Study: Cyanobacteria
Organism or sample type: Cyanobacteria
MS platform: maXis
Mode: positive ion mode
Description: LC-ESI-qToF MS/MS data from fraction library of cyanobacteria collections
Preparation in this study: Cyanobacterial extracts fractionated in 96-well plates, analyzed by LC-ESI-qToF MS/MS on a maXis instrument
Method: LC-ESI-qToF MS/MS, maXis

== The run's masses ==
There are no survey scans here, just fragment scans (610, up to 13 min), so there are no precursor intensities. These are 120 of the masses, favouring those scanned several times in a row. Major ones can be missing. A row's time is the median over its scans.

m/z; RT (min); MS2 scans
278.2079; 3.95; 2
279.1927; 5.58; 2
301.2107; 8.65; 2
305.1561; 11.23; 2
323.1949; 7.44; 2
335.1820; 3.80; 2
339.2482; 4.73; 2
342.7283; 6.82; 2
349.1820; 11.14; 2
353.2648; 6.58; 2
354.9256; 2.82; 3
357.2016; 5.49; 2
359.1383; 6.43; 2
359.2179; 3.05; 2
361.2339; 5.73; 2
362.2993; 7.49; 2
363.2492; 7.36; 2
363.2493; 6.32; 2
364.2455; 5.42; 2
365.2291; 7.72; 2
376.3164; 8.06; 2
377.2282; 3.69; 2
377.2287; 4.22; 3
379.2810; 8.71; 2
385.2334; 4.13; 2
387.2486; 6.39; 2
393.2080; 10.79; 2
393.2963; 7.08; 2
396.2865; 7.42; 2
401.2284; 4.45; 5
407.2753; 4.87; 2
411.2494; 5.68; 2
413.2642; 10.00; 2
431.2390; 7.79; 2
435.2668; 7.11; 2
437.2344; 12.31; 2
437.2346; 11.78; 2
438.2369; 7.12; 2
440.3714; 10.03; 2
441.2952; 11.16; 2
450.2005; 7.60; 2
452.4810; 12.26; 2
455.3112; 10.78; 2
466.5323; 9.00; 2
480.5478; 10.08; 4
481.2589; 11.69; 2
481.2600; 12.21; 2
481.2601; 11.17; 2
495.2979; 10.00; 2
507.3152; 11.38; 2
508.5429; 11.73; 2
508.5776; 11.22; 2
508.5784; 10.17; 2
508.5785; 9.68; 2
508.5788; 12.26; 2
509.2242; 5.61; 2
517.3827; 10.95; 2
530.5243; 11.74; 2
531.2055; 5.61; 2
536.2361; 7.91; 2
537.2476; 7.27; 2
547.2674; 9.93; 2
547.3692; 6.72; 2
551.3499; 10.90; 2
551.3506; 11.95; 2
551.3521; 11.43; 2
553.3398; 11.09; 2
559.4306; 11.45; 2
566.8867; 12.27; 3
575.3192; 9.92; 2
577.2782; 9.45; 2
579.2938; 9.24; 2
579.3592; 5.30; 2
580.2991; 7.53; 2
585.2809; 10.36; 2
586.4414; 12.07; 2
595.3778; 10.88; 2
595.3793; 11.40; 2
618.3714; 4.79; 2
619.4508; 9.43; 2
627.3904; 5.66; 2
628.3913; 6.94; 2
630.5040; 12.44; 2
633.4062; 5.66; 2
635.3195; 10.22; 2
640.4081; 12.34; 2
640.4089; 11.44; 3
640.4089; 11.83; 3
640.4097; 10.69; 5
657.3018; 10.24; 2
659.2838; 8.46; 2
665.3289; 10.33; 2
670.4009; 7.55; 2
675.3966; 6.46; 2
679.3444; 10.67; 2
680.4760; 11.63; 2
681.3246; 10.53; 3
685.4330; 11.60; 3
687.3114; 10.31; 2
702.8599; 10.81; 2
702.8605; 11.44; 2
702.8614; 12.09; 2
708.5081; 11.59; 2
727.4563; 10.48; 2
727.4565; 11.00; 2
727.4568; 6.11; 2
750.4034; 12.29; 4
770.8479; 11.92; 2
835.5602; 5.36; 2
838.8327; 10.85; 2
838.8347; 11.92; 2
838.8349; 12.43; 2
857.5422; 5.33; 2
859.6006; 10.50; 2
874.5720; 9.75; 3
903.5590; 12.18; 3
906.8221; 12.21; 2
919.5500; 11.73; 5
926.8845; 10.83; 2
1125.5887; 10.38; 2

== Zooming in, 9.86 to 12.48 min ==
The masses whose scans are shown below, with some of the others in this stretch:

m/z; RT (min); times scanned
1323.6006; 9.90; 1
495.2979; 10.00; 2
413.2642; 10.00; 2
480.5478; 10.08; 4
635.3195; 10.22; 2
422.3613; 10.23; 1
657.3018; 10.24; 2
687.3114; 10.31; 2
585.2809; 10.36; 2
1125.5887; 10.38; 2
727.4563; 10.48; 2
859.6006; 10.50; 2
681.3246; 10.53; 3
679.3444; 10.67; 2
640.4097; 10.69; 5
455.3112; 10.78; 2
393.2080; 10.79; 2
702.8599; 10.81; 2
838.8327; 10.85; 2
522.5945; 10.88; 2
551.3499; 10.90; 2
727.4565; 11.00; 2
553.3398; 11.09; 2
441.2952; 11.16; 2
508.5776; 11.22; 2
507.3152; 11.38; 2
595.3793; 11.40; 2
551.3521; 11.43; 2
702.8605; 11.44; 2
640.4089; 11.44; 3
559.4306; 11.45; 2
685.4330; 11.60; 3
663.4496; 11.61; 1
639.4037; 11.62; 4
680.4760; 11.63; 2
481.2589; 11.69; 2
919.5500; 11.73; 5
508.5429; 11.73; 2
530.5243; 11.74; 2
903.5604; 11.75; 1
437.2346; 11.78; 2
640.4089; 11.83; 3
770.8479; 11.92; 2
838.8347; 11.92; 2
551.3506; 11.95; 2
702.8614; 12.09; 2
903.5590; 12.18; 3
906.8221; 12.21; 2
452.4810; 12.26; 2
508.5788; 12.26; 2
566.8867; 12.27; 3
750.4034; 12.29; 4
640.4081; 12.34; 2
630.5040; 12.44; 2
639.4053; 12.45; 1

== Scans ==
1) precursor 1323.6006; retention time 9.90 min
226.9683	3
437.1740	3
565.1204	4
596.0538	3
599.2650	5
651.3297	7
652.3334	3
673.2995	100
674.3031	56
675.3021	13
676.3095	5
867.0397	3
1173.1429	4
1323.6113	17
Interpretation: Tentative composition C76H84N8NaO12+. This ion alone may not settle the call. Much of the strong signal is not assigned to this ion.

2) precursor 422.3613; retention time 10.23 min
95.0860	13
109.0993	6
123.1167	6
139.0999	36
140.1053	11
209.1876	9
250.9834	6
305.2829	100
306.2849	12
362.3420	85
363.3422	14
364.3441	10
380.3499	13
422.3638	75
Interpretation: Tentative composition C26H48NO3+.
Assigned peaks:
- 422.3638 = C26H48NO3+ precursor
- 380.3499 = C24H46NO2+ (C2H2O lost)
- 362.3420 = C24H44NO+ (C2H4O2 lost)
- 305.2829 = C21H37O+
- 209.1876 = C14H25O+
- 123.1167 = C9H15+
- 109.0993 = C8H13+
- 95.0860 = C7H11+

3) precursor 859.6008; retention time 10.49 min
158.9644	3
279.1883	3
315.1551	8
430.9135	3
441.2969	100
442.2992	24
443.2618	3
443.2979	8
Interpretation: Ion formula C52H84NaO8+; adduct and structure open.
Assigned peaks:
- 315.1551 = C17H24NaO4+

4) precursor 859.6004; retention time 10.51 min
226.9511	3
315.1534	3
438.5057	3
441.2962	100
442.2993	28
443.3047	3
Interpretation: Ion formula C52H84NaO8+; adduct and structure open.

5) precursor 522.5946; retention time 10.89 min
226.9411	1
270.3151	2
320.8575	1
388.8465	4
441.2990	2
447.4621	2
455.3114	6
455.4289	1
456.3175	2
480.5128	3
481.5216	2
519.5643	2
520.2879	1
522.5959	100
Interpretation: Tentative composition C36H76N+. This scan alone may not settle the call.

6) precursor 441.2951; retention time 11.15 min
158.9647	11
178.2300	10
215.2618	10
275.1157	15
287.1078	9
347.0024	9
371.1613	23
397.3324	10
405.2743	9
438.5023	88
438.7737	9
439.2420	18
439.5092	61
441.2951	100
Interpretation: Tentative composition C26H42NaO4+. This scan alone may not settle the call. Much of the strong signal is not assigned to this ion.

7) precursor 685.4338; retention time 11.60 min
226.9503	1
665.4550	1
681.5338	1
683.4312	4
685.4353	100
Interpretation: Tentative composition C42H63NaO4P+. This ion alone may not settle the call.

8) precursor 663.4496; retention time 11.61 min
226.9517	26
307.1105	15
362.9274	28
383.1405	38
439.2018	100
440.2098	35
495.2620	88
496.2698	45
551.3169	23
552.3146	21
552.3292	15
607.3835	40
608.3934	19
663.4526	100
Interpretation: Ion formula C42H64O4P+; adduct and structure open.
Ranked candidates for C42H63O4P [M+H]+:
- Tris(2,4-di-tert-butylphenyl)phosphate, CC(C)(C)c1ccc(OP(=O)(Oc2ccc(C(C)(C)C)cc2C(C)(C)C)Oc2ccc(C(C)(C)C)cc2C(C)(C)C)c(C(C)(C)C)c1: 13%
- something else: 87%
Assigned peaks:
- 663.4526 = C42H64O4P+ precursor
- 607.3835 = C38H56O4P+ (C4H8 lost)
- 495.2620 = C30H40O4P+
- 439.2018 = C26H32O4P+
- 383.1405 = C22H24O4P+

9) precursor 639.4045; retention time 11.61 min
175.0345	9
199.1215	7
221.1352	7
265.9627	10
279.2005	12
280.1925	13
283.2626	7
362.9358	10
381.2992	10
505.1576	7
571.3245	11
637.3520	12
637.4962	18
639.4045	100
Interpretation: Tentative composition C33H60NaO10+. This scan alone may not settle the call.

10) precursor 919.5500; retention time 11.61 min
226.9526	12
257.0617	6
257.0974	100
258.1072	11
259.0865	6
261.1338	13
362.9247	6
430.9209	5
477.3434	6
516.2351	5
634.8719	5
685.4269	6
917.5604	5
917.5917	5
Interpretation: Tentative composition C47H85O13P2+. This scan alone may not settle the call.
Assigned peaks:
- 261.1338 = C12H21O6+
- 257.0974 = C19H13O+
- 226.9526 = C4H5O7P2+

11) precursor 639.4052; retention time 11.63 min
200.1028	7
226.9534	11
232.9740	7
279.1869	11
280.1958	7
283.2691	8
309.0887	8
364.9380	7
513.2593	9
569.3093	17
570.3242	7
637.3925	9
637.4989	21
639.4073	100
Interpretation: Tentative composition C33H60NaO10+. This scan alone may not settle the call.

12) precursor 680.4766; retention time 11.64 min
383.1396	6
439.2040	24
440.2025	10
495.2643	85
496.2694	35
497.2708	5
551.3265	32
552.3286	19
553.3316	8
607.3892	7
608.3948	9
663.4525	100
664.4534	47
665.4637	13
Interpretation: Tentative composition C42H67NO4P+.
Assigned peaks:
- 663.4525 = C42H64O4P+ (NH3 lost)
- 607.3892 = C38H56O4P+ (C4H11N lost)
- 552.3286 = C33H47NO4P+
- 551.3265 = C34H48O4P+
- 495.2643 = C30H40O4P+
- 440.2025 = C25H31NO4P+
- 439.2040 = C26H32O4P+
- 383.1396 = C22H24O4P+

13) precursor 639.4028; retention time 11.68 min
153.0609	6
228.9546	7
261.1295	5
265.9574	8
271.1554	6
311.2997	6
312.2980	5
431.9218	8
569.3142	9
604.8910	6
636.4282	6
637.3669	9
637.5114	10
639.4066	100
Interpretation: Tentative composition C33H60NaO10+. This scan alone may not settle the call.

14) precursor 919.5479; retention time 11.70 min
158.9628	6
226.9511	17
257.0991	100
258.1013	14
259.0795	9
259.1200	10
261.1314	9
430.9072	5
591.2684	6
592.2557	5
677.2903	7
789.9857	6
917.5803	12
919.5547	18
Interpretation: Tentative composition C47H85O13P2+. This scan alone may not settle the call.
Assigned peaks:
- 919.5547 = C47H85O13P2+ precursor
- 677.2903 = C31H51O12P2+
- 591.2684 = C24H49O12P2+
- 261.1314 = C12H21O6+
- 257.0991 = C12H17O6+
- 226.9511 = C4H5O7P2+

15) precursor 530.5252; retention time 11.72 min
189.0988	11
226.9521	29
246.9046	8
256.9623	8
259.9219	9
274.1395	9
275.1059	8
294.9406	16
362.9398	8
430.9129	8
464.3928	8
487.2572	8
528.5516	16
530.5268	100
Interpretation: Tentative composition C34H69NNaO+. This ion alone may not settle the call.

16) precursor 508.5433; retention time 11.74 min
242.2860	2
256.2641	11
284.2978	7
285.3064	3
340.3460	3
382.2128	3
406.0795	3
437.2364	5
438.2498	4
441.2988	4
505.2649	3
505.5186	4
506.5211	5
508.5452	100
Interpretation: Tentative composition C34H70NO+. This scan alone may not settle the call.

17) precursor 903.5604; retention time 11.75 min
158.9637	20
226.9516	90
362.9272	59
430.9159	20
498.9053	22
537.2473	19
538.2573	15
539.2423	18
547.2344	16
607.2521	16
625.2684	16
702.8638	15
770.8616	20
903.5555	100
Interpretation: Tentative composition C55H75N4O7+. This scan alone may not settle the call. Much of the strong signal is not assigned to this ion.

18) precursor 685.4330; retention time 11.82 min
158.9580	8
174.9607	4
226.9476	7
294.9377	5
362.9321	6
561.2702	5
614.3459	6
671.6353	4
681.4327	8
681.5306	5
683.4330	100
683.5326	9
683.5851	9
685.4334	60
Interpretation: Ion formula C42H63NaO4P+; adduct and structure open. This ion alone may not settle the call. Much of the strong signal is not assigned to this ion.

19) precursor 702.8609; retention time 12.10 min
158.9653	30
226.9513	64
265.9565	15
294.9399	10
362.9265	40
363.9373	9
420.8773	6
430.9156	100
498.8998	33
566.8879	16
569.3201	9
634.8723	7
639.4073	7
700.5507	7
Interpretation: Likely salt cluster ion.

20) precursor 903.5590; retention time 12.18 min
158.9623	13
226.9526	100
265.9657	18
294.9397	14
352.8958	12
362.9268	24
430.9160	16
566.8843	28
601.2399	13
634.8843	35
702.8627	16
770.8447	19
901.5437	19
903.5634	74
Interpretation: Tentative composition C55H75N4O7+. This scan alone may not settle the call. Much of the strong signal is not assigned to this ion.

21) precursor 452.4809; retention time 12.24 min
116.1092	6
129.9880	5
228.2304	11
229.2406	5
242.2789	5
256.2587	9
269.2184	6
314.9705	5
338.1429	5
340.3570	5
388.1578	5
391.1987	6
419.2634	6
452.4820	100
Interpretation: Tentative composition C30H62NO+. This scan alone may not settle the call.

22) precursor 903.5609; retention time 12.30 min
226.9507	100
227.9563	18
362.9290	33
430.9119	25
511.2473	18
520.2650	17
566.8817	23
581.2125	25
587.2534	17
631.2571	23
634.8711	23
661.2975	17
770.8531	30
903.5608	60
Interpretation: Tentative composition C55H75N4O7+. This scan alone may not settle the call. Much of the strong signal is not assigned to this ion.

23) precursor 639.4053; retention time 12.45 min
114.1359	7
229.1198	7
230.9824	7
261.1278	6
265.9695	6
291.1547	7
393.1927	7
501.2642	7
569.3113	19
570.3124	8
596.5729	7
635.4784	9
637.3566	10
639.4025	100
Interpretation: Tentative composition C33H60NaO10+.

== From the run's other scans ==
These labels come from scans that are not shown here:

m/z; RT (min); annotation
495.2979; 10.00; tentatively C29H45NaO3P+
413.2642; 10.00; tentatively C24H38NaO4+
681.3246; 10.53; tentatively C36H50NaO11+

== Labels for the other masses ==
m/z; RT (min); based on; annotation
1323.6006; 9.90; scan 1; tentatively C76H84N8NaO12+ (the spectrum may be mixed)
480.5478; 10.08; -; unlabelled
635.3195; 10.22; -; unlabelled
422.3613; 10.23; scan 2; tentatively C26H48NO3+
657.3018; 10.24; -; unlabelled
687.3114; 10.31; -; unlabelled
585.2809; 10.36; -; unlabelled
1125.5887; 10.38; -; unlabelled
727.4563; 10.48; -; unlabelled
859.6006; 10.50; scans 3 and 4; C52H84NaO8+
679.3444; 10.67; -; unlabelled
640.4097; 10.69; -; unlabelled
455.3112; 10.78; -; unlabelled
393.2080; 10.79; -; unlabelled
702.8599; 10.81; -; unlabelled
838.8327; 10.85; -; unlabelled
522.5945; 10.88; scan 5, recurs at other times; tentatively C36H76N+ (perhaps background, or a peak's tail)
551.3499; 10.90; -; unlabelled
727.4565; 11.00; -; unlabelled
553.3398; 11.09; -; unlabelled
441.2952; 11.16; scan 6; tentatively C26H42NaO4+ (the spectrum may be mixed)
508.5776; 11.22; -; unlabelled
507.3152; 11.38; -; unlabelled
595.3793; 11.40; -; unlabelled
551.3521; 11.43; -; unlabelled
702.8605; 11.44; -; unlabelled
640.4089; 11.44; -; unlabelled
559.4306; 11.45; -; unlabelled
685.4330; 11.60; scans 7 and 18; tentatively C42H63NaO4P+
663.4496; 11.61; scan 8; C42H64O4P+
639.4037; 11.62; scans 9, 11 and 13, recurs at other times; tentatively C33H60NaO10+ (perhaps background, or a peak's tail)
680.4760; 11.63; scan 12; tentatively C42H67NO4P+
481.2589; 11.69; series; probably a PEG-type polymer or detergent, in a series with steps of C2H4O
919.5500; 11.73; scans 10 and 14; tentatively C47H85O13P2+
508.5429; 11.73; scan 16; tentatively C34H70NO+
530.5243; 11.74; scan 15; tentatively C34H69NNaO+
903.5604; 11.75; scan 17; tentatively C55H75N4O7+ (the spectrum may be mixed)
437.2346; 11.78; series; probably a PEG-type polymer or detergent, in a series with steps of C2H4O
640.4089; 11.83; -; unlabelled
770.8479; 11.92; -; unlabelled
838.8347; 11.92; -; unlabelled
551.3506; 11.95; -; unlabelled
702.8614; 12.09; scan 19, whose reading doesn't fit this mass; unlabelled
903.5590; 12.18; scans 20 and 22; tentatively C55H75N4O7+ (the spectrum may be mixed)
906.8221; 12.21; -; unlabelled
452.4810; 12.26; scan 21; tentatively C30H62NO+
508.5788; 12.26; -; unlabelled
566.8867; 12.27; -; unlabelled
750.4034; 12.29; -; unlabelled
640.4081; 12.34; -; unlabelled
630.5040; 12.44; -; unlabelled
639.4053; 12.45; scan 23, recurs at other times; tentatively C33H60NaO10+ (perhaps background, or a peak's tail)